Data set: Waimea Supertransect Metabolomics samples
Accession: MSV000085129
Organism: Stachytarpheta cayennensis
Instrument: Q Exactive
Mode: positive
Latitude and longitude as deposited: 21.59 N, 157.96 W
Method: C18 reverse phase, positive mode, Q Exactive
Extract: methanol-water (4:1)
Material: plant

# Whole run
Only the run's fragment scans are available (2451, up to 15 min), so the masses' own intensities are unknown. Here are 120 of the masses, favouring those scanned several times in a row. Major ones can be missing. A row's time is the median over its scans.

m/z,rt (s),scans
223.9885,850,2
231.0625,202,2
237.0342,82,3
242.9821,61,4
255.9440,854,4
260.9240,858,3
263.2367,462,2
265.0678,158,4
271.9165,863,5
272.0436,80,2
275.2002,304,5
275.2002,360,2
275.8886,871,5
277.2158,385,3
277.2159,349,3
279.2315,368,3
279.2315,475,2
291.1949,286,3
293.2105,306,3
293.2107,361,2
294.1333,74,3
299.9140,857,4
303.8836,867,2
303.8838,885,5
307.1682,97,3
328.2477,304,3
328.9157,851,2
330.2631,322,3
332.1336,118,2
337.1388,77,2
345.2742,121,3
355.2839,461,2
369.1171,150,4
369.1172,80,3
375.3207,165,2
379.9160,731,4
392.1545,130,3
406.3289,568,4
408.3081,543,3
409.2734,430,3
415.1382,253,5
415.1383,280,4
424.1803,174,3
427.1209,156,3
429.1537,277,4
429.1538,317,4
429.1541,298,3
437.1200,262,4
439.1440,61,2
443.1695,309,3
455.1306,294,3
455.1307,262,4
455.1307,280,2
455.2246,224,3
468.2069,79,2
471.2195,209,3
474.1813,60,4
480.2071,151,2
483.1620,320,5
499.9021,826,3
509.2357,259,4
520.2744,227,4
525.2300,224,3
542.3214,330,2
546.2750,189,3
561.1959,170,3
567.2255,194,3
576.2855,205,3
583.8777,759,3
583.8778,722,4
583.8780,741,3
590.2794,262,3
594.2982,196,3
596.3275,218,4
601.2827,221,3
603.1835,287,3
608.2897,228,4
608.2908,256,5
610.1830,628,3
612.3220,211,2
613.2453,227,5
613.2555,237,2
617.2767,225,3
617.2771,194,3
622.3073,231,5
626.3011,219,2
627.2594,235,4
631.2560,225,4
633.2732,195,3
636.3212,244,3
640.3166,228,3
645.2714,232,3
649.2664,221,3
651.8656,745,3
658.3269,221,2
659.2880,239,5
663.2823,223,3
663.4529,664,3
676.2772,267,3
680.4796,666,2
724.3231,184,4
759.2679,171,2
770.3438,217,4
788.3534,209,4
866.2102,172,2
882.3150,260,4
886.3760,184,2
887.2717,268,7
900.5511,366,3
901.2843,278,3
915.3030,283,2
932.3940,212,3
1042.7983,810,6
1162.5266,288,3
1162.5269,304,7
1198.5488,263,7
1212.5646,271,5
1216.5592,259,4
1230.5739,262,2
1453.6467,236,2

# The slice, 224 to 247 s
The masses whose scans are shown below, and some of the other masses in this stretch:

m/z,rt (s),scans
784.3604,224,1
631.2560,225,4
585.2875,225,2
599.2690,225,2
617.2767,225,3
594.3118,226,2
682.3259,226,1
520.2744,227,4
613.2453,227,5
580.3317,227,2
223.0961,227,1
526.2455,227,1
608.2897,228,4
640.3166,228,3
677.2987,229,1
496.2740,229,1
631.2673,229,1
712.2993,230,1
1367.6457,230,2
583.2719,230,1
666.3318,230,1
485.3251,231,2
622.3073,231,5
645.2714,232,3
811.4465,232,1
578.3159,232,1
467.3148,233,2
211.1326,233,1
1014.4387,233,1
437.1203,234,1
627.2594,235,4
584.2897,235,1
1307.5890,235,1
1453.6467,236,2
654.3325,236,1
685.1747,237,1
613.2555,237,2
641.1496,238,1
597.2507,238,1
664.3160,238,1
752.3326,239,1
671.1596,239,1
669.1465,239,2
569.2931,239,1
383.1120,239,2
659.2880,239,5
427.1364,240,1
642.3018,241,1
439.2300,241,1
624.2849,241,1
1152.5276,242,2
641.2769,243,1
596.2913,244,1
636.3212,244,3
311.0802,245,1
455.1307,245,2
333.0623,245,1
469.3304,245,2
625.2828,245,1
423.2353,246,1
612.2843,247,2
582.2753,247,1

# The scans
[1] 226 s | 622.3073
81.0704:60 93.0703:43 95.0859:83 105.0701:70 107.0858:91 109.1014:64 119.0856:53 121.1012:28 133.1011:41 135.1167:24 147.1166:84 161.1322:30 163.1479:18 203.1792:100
Ion formula probably C28H48NO14+. (p = 0.58).
Peak formulas, by exact mass: 203.1792 = C15H23+; 163.1479 = C12H19+; 161.1322 = C12H17+; 147.1166 = C11H15+; 135.1167 = C10H15+; 133.1011 = C10H13+; 121.1012 = C9H13+; 119.0856 = C9H11+; 109.1014 = C8H13+; 107.0858 = C8H11+; 105.0701 = C8H9+; 95.0859 = C7H11+; 93.0703 = C7H9+; 81.0704 = C6H9+

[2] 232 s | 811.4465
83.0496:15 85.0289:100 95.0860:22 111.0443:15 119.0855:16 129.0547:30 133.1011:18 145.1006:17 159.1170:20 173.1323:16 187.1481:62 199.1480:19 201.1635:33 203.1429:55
Likely formula C42H66O15 ([M+H]+, ion C42H67O15+). (p = 0.89). Likely class: Prenol lipids.
Peak formulas, by exact mass: 203.1429 = C14H19O+; 201.1635 = C15H21+; 199.1480 = C15H19+; 187.1481 = C14H19+; 173.1323 = C13H17+; 159.1170 = C12H15+; 145.1006 = C11H13+; 133.1011 = C10H13+; 129.0547 = C6H9O3+; 119.0855 = C9H11+; 111.0443 = C6H7O2+; 95.0860 = C7H11+; 85.0289 = C4H5O2+; 83.0496 = C5H7O+

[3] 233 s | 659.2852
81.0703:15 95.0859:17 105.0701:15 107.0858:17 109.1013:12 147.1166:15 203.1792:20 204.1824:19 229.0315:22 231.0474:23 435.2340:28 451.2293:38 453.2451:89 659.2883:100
Small ions: 147.1166 C11H15+, 109.1013 C8H13+, 107.0858 C8H11+, 105.0701 C8H9+, 95.0859 C7H11+, 81.0703 C6H9+.

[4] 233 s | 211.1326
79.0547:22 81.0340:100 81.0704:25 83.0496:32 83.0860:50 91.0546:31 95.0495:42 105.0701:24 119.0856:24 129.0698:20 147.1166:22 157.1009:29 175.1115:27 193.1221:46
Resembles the [M+H-H2O]+ spectrum of Brassylic acid (O=C(O)CCCCCCCCCCCC(=O)O, m/z 227.1642); the precursor differs by -CH4. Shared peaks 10, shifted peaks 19. That gives C12H19O3+. Treat the relationship as a lead only.
Peak formulas, by exact mass: 193.1221 = C12H17O2+ loss of H2O; 175.1115 = C12H15O+ loss of 2 H2O; 157.1009 = C12H13+ loss of 3 H2O; 147.1166 = C11H15+ loss of CH2O2 + H2O; 129.0698 = C10H9+; 119.0856 = C9H11+ loss of C3H8O3; 105.0701 = C8H9+ loss of C4H10O3; 95.0495 = C6H7O+ loss of C6H12O2; 91.0546 = C7H7+ loss of C5H12O3; 83.0860 = C6H11+ loss of C6H8O3; 83.0496 = C5H7O+ loss of C7H12O2; 81.0704 = C6H9+ loss of C6H10O3; 81.0340 = C5H5O+ loss of C7H14O2; 79.0547 = C6H7+ loss of C6H12O3

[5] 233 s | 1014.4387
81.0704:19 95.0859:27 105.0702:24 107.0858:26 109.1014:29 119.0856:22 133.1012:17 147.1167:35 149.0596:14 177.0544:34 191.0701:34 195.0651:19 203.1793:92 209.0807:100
Small ions: 147.1167 C11H15+, 133.1012 C10H13+, 119.0856 C9H11+, 109.1014 C8H13+, 107.0858 C8H11+, 105.0702 C8H9+, 95.0859 C7H11+, 81.0704 C6H9+.

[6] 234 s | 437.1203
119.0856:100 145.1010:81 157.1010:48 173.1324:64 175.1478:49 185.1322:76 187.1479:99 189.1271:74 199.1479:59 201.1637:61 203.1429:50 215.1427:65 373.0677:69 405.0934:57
Likely formula C22H22O8 ([M+Na]+, ion C22H22NaO8+). This scan alone may not settle the call. (p = 0.85).
Peak formulas, by exact mass: 215.1427 = C15H19O+; 203.1429 = C14H19O+; 199.1479 = C15H19+; 189.1271 = C13H17O+; 187.1479 = C14H19+; 185.1322 = C14H17+; 173.1324 = C13H17+; 157.1010 = C12H13+; 145.1010 = C11H13+; 119.0856 = C9H11+

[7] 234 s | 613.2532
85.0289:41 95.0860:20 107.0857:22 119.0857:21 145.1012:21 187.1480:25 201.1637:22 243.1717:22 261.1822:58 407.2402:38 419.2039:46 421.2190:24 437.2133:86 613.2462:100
Small ions: 145.1012 C11H13+, 119.0857 C9H11+, 107.0857 C8H11+, 95.0860 C7H11+, 85.0289 C4H5O2+.

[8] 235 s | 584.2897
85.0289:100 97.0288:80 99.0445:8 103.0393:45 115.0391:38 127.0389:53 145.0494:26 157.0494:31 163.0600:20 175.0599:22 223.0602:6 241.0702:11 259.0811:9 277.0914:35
Ion formula probably C23H47NNaO14+. This ion alone may not settle the call. (p = 0.51).
Peak formulas, by exact mass: 277.0914 = C11H17O8+; 259.0811 = C11H15O7+; 241.0702 = C11H13O6+; 223.0602 = C11H11O5+; 175.0599 = C7H11O5+; 163.0600 = C6H11O5+; 157.0494 = C7H9O4+; 145.0494 = C6H9O4+; 127.0389 = C6H7O3+; 115.0391 = C5H7O3+; 103.0393 = C4H7O3+; 99.0445 = C5H7O2+; 97.0288 = C5H5O2+; 85.0289 = C4H5O2+

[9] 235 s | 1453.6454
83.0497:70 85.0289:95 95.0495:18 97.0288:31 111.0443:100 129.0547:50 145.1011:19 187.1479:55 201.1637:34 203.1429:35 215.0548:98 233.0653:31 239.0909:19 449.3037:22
Small ions: 145.1011 C11H13+, 129.0547 C6H9O3+, 111.0443 C6H7O2+, 97.0288 C5H5O2+, 95.0495 C6H7O+, 85.0289 C4H5O2+, 83.0497 C5H7O+.

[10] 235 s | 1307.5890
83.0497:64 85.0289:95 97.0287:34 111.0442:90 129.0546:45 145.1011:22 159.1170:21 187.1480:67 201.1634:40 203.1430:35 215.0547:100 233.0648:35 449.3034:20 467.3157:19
Tentatively CC(=O)OC1C(C)OC(OC(=O)C23CCC(C)(C)CC2C2=CCC4C5(C)CC(O)C(OC6OC(C(=O)O)C(O)C(OC7OCC(O)C(O)C7O)C6O)C(C)(C(=O)O)C5CCC4(C)C2(C)CC3)C(OC2OC(C)C(OC3OC(CO)C(O)C(O)C3O)C(O)C2O)C1O or a related isomer (C61H94O30, [M+H]+). (p = 0.50).
Peak formulas, by exact mass: 467.3157 = C30H43O4+; 215.0547 = C9H11O6+; 203.1430 = C14H19O+; 201.1634 = C15H21+; 187.1480 = C14H19+; 159.1170 = C12H15+; 145.1011 = C11H13+; 129.0546 = C6H9O3+; 111.0442 = C6H7O2+; 97.0287 = C5H5O2+; 85.0289 = C4H5O2+; 83.0497 = C5H7O+

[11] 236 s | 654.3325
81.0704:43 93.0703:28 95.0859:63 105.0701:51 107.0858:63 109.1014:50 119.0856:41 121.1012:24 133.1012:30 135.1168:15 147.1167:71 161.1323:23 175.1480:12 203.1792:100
Likely formula C29H48O15 ([M+NH4]+, ion C29H52NO15+). (p = 0.78).
Peak formulas, by exact mass: 203.1792 = C15H23+; 175.1480 = C13H19+; 161.1323 = C12H17+; 147.1167 = C11H15+; 135.1168 = C10H15+; 133.1012 = C10H13+; 121.1012 = C9H13+; 119.0856 = C9H11+; 109.1014 = C8H13+; 107.0858 = C8H11+; 105.0701 = C8H9+; 95.0859 = C7H11+; 93.0703 = C7H9+; 81.0704 = C6H9+

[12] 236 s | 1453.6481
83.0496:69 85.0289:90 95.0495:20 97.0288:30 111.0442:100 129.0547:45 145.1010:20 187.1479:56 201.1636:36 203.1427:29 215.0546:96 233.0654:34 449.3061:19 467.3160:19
Small ions: 145.1010 C11H13+, 129.0547 C6H9O3+, 111.0442 C6H7O2+, 97.0288 C5H5O2+, 95.0495 C6H7O+, 85.0289 C4H5O2+, 83.0496 C5H7O+.

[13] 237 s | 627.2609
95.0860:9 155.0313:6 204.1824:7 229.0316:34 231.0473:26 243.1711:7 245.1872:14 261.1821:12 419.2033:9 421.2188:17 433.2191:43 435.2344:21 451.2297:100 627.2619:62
Ion formula probably C28H44NaO14+. This ion alone may not settle the call. (p = 0.76).
Peak formulas, by exact mass: 627.2619 = precursor; 451.2297 = C22H36NaO8+ loss of C6H8O6; 435.2344 = C22H36NaO7+ loss of C6H8O7; 433.2191 = C22H34NaO7+ loss of C6H10O7; 421.2188 = C21H34NaO7+; 419.2033 = C21H32NaO7+; 261.1821 = C15H26NaO2+; 245.1872 = C15H26NaO+; 231.0473 = C7H12NaO7+; 229.0316 = C7H10NaO7+; 155.0313 = C5H8NaO4+; 95.0860 = C7H11+

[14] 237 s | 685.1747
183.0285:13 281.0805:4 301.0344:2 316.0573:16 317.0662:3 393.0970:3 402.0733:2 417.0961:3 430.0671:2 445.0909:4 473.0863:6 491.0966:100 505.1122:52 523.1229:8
Neutral losses: C6H12O6 to 505.1122. Formula candidates: C33H33O16+, score 0.85. If right, neutral C33H32O16, [M+H]+. Under C33H33O16+: fragments: 523.1229 C27H23O11+, 505.1122 C27H21O10+, 491.0966 C26H19O10+, 473.0863 C26H17O9+, 281.0805 C17H13O4+, 183.0285 C8H7O5+.

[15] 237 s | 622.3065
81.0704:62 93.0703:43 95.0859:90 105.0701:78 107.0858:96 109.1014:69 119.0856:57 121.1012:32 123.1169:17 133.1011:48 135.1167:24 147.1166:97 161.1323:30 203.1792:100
Ion formula probably C28H48NO14+. (p = 0.58).
Peak formulas, by exact mass: 203.1792 = C15H23+; 161.1323 = C12H17+; 147.1166 = C11H15+; 135.1167 = C10H15+; 133.1011 = C10H13+; 123.1169 = C9H15+; 121.1012 = C9H13+; 119.0856 = C9H11+; 109.1014 = C8H13+; 107.0858 = C8H11+; 105.0701 = C8H9+; 95.0859 = C7H11+; 93.0703 = C7H9+; 81.0704 = C6H9+

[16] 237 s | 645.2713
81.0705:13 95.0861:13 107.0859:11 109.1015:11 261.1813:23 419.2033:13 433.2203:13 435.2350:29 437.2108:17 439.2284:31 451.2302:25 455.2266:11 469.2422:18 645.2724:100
Likely formula C28H46O15 ([M+Na]+, ion C28H46NaO15+). (p = 0.77).
Peak formulas, by exact mass: 645.2724 = precursor; 469.2422 = C22H38NaO9+ loss of C6H8O6; 451.2302 = C22H36NaO8+ loss of C6H10O7; 435.2350 = C22H36NaO7+; 433.2203 = C22H34NaO7+; 419.2033 = C21H32NaO7+; 109.1015 = C8H13+; 107.0859 = C8H11+; 95.0861 = C7H11+; 81.0705 = C6H9+

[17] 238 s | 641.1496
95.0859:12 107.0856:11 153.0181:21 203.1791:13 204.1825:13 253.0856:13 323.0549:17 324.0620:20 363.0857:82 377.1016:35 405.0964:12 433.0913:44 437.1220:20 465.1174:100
Likely formula C31H28O15 ([M+H]+, ion C31H29O15+). (p = 0.78).
Peak formulas, by exact mass: 465.1174 = C25H21O9+ loss of C6H8O6; 433.0913 = C24H17O8+; 405.0964 = C23H17O7+; 377.1016 = C22H17O6+; 363.0857 = C21H15O6+; 323.0549 = C18H11O6+; 253.0856 = C16H13O3+; 153.0181 = C7H5O4+; 107.0856 = C8H11+; 95.0859 = C7H11+

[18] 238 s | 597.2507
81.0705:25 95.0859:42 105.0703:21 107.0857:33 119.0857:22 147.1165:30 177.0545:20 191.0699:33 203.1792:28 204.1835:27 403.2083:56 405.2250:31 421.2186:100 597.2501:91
Likely formula C27H42O13 ([M+Na]+, ion C27H42NaO13+). This ion alone may not settle the call. (p = 0.84).
Peak formulas, by exact mass: 597.2501 = precursor; 405.2250 = C21H34NaO6+ loss of C6H8O7; 403.2083 = C21H32NaO6+ loss of C6H10O7; 203.1792 = C15H23+; 191.0699 = C11H11O3+; 177.0545 = C10H9O3+; 147.1165 = C11H15+; 119.0857 = C9H11+; 107.0857 = C8H11+; 105.0703 = C8H9+; 95.0859 = C7H11+; 81.0705 = C6H9+

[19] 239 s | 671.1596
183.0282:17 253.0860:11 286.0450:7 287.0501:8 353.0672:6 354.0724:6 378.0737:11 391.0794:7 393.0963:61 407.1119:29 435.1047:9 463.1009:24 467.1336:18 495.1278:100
Likely formula C32H30O16 ([M+H]+, ion C32H31O16+). (p = 0.79).
Peak formulas, by exact mass: 495.1278 = C26H23O10+ loss of C6H8O6; 467.1336 = C25H23O9+; 407.1119 = C23H19O7+; 393.0963 = C22H17O7+; 378.0737 = C21H14O7+•; 253.0860 = C16H13O3+; 183.0282 = C8H7O5+

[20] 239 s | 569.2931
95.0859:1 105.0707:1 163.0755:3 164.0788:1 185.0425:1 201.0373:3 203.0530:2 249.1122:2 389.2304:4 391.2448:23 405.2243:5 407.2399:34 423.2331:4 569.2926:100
Likely formula C27H46O11 ([M+Na]+, ion C27H46NaO11+). (p = 0.90).
Peak formulas, by exact mass: 569.2926 = precursor; 407.2399 = C21H36NaO6+ loss of C6H10O5; 405.2243 = C21H34NaO6+ loss of C6H12O5; 391.2448 = C21H36NaO5+ loss of C6H10O6; 389.2304 = C21H34NaO5+ loss of C6H12O6; 249.1122 = C14H17O4+; 203.0530 = C6H12NaO6+; 201.0373 = C6H10NaO6+; 163.0755 = C10H11O2+

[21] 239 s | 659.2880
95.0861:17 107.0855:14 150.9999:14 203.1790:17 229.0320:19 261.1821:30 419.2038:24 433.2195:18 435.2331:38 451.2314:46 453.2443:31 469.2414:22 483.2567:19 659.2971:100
Comes out with scan 11, and the two masses fit one molecule, C29H48O15, as [M+NH4]+ there and [M+Na]+ here. Without that clue: Neutral losses: C6H8O6 to 483.2567. Small ions: 107.0855 C8H11+, 95.0861 C7H11+.

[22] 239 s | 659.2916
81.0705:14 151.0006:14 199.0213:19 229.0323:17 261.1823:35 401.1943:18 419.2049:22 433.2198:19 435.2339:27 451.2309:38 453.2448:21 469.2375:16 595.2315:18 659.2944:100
Appears at about the same time as scan 11, and together they fit one molecule, C29H48O15, as [M+NH4]+ there and [M+Na]+ here. From this scan alone: Unassigned.

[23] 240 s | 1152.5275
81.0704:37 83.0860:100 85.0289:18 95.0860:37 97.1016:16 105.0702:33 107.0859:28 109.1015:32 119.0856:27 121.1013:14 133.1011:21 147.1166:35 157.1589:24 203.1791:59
Small ions: 157.1589 C10H21O+, 147.1166 C11H15+, 133.1011 C10H13+, 121.1013 C9H13+, 119.0856 C9H11+, 109.1015 C8H13+, 107.0859 C8H11+, 105.0702 C8H9+, 97.1016 C7H13+, 95.0860 C7H11+, 85.0289 C4H5O2+, 83.0860 C6H11+, 81.0704 C6H9+.

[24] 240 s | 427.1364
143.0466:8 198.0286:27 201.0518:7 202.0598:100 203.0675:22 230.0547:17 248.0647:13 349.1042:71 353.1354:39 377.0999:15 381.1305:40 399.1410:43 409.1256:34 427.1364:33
Probably not a sample metabolite as such: calcium adduct ion, CaC15H28N2O8Na+. (p = 0.54)

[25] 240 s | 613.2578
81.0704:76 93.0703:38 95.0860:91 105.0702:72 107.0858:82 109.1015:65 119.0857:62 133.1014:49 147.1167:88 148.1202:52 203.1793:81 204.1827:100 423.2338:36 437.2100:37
Small ions: 147.1167 C11H15+, 133.1014 C10H13+, 119.0857 C9H11+, 109.1015 C8H13+, 107.0858 C8H11+, 105.0702 C8H9+, 95.0860 C7H11+, 93.0703 C7H9+, 81.0704 C6H9+.

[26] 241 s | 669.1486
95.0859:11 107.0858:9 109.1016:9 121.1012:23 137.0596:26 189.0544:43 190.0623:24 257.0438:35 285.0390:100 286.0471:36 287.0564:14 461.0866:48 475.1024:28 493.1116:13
Small ions: 121.1012 C9H13+, 109.1016 C8H13+, 107.0858 C8H11+, 95.0859 C7H11+.

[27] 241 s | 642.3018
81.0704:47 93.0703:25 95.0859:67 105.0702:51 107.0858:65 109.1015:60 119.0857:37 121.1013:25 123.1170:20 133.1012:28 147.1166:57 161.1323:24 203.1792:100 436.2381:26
Small ions: 161.1323 C12H17+, 147.1166 C11H15+, 133.1012 C10H13+, 123.1170 C9H15+, 121.1013 C9H13+, 119.0857 C9H11+, 109.1015 C8H13+, 107.0858 C8H11+, 105.0702 C8H9+, 95.0859 C7H11+, 93.0703 C7H9+, 81.0704 C6H9+.

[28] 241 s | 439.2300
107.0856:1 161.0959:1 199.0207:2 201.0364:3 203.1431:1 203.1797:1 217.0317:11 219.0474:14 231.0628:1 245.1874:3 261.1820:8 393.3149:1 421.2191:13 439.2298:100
Likely formula C21H36O8 ([M+Na]+, ion C21H36NaO8+). (p = 0.98).
Peak formulas, by exact mass: 439.2298 = precursor; 421.2191 = C21H34NaO7+ loss of H2O; 261.1820 = C15H26NaO2+ loss of C6H10O6; 245.1874 = C15H26NaO+ loss of C6H10O7; 219.0474 = C6H12NaO7+; 217.0317 = C6H10NaO7+; 203.1797 = C15H23+; 203.1431 = C14H19O+; 201.0364 = C6H10NaO6+; 199.0207 = C6H8NaO6+; 161.0959 = C11H13O+; 107.0856 = C8H11+

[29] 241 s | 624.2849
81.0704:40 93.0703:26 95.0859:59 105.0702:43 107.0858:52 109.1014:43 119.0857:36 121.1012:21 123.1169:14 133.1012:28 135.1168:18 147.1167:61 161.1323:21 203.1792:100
Likely formula C27H42O15 ([M+NH4]+, ion C27H46NO15+). (p = 0.78).
Peak formulas, by exact mass: 203.1792 = C15H23+; 161.1323 = C12H17+; 147.1167 = C11H15+; 135.1168 = C10H15+; 133.1012 = C10H13+; 123.1169 = C9H15+; 121.1012 = C9H13+; 119.0857 = C9H11+; 109.1014 = C8H13+; 107.0858 = C8H11+; 105.0702 = C8H9+; 95.0859 = C7H11+; 93.0703 = C7H9+; 81.0704 = C6H9+

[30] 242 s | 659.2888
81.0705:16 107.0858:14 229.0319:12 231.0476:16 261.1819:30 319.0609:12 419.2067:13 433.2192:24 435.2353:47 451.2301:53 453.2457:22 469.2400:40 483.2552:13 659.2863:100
Comes out with scan 11, and the two masses fit one molecule, C29H48O15, as [M+NH4]+ there and [M+Na]+ here. The ion is then C29H48NaO15+.
Peak formulas, by exact mass: 659.2863 = precursor; 469.2400 = C22H38NaO9+ loss of C7H10O6; 453.2457 = C22H38NaO8+; 451.2301 = C22H36NaO8+; 435.2353 = C22H36NaO7+; 433.2192 = C22H34NaO7+; 319.0609 = C19H11O5+; 261.1819 = C15H26NaO2+; 231.0476 = C7H12NaO7+; 229.0319 = C7H10NaO7+; 107.0858 = C8H11+; 81.0705 = C6H9+

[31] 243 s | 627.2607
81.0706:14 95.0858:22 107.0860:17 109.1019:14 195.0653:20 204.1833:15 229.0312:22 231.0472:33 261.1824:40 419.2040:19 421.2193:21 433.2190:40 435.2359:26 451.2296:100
Ion formula probably C28H44NaO14+. This ion alone may not settle the call. (p = 0.56).
Peak formulas, by exact mass: 451.2296 = C22H36NaO8+ loss of C6H8O6; 435.2359 = C22H36NaO7+ loss of C6H8O7; 433.2190 = C22H34NaO7+ loss of C6H10O7; 421.2193 = C21H34NaO7+; 419.2040 = C21H32NaO7+; 261.1824 = C15H26NaO2+; 231.0472 = C7H12NaO7+; 229.0312 = C7H10NaO7+; 195.0653 = C10H11O4+; 109.1019 = C8H13+; 107.0860 = C8H11+; 95.0858 = C7H11+; 81.0706 = C6H9+

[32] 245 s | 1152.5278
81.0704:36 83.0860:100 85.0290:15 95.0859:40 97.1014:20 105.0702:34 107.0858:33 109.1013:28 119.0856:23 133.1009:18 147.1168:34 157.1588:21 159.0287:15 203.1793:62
Small ions: 159.0287 C6H7O5+, 157.1588 C10H21O+, 147.1168 C11H15+, 133.1009 C10H13+, 119.0856 C9H11+, 109.1013 C8H13+, 107.0858 C8H11+, 105.0702 C8H9+, 97.1014 C7H13+, 95.0859 C7H11+, 83.0860 C6H11+, 81.0704 C6H9+.

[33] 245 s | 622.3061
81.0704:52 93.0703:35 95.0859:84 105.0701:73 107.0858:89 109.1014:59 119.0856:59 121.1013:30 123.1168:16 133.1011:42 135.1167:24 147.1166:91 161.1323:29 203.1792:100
Ion formula probably C28H48NO14+. (p = 0.58).
Peak formulas, by exact mass: 203.1792 = C15H23+; 161.1323 = C12H17+; 147.1166 = C11H15+; 135.1167 = C10H15+; 133.1011 = C10H13+; 123.1168 = C9H15+; 121.1013 = C9H13+; 119.0856 = C9H11+; 109.1014 = C8H13+; 107.0858 = C8H11+; 105.0701 = C8H9+; 95.0859 = C7H11+; 93.0703 = C7H9+; 81.0704 = C6H9+

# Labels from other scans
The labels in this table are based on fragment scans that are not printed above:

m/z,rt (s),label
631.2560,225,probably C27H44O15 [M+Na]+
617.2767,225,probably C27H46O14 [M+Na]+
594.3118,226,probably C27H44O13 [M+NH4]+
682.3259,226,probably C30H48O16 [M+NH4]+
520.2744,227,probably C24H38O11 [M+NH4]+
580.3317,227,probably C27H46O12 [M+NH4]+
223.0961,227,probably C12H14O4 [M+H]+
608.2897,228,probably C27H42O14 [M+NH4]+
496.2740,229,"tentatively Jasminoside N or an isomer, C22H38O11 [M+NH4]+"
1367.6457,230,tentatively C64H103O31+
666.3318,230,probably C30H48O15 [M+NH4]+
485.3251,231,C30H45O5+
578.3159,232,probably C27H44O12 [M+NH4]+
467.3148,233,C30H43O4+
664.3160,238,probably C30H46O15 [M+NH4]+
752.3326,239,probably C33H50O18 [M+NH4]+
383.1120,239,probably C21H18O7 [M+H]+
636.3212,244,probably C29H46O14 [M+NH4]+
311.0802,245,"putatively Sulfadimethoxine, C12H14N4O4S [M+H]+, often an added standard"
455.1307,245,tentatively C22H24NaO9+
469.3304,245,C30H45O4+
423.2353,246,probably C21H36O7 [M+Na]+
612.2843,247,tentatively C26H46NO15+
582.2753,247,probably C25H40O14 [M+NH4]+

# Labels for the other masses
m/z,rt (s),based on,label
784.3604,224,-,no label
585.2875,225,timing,probably [M+Na]+ of the molecule that gives 580.3317 (C27H46O12)
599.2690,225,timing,probably [M+Na]+ of the molecule that gives 594.3118 (C27H44O13)
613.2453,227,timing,probably [M+Na]+ of the molecule that gives 608.2897 (C27H42O14)
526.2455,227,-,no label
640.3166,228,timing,probably [M+NH4]+ of the molecule that gives 645.2714 (C28H46O15)
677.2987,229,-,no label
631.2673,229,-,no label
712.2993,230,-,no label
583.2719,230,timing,probably [M+Na]+ of the molecule that gives 578.3159 (C27H44O12)
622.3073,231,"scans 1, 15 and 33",tentatively C28H48NO14+
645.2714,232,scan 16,probably C28H46O15 [M+Na]+
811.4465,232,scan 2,probably C42H66O15 [M+H]+
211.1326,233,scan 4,C12H19O3+
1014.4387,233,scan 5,no label
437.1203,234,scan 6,probably C22H22O8 [M+Na]+
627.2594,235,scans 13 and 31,tentatively C28H44NaO14+
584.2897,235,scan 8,tentatively C23H47NNaO14+
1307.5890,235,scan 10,"tentatively CC(=O)OC1C(C)OC(OC(=O)C23CCC(C)(C)CC2C2=CCC4C5(C)CC(O)C(OC6OC(C(=O)O)C(O)C(OC7OCC(O)C(O)C7O)C6O)C(C)(C(=O)O)C5CCC4(C)C2(C)CC3)C(OC2OC(C)C(OC3OC(CO)C(O)C(O)C3O)C(O)C2O)C1O or an isomer, C61H94O30 [M+H]+"
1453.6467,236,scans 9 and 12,no label
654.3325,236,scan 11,probably C29H48O15 [M+NH4]+
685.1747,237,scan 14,no label
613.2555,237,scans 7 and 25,no label
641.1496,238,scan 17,probably C31H28O15 [M+H]+
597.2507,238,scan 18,probably C27H42O13 [M+Na]+
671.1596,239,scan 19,probably C32H30O16 [M+H]+
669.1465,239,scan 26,no label
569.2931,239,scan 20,probably C27H46O11 [M+Na]+
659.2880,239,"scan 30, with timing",probably [M+Na]+ of the molecule that gives 654.3325 (C29H48O15)
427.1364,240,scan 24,probably a calcium adduct ion
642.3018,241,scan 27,no label
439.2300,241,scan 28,probably C21H36O8 [M+Na]+
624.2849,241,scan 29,probably C27H42O15 [M+NH4]+
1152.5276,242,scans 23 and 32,no label
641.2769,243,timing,probably [M+Na]+ of the molecule that gives 636.3212 (C29H46O14)
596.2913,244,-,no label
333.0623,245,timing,"probably [M+Na]+ of the molecule that gives 311.0802 (putatively Sulfadimethoxine), often an added standard"
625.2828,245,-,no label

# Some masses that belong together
- At 226 s, 2 masses probably come from one molecule, C27H44O13: 594.3118 [M+NH4]+ and 599.2690 [M+Na]+.
- At 227 s, 2 masses probably come from one molecule, C27H46O12: 580.3317 [M+NH4]+ and 585.2875 [M+Na]+.
- At 228 s, 2 masses probably come from one molecule, C27H42O14: 608.2897 [M+NH4]+ and 613.2453 [M+Na]+.
- At 232 s, 2 masses probably come from one molecule, C28H46O15: 645.2714 [M+Na]+ and 640.3166 [M+NH4]+.
- At 232 s, 2 masses probably come from one molecule, C27H44O12: 578.3159 [M+NH4]+ and 583.2719 [M+Na]+.
- At 236 s, 2 masses probably come from one molecule, C29H48O15: 654.3325 [M+NH4]+ and 659.2880 [M+Na]+.
- At 244 s, 2 masses probably come from one molecule, C29H46O14: 636.3212 [M+NH4]+ and 641.2769 [M+Na]+.
- At 245 s, 2 masses probably come from one molecule, putatively Sulfadimethoxine (C12H14N4O4S), often an added standard: 311.0802 [M+H]+ and 333.0623 [M+Na]+.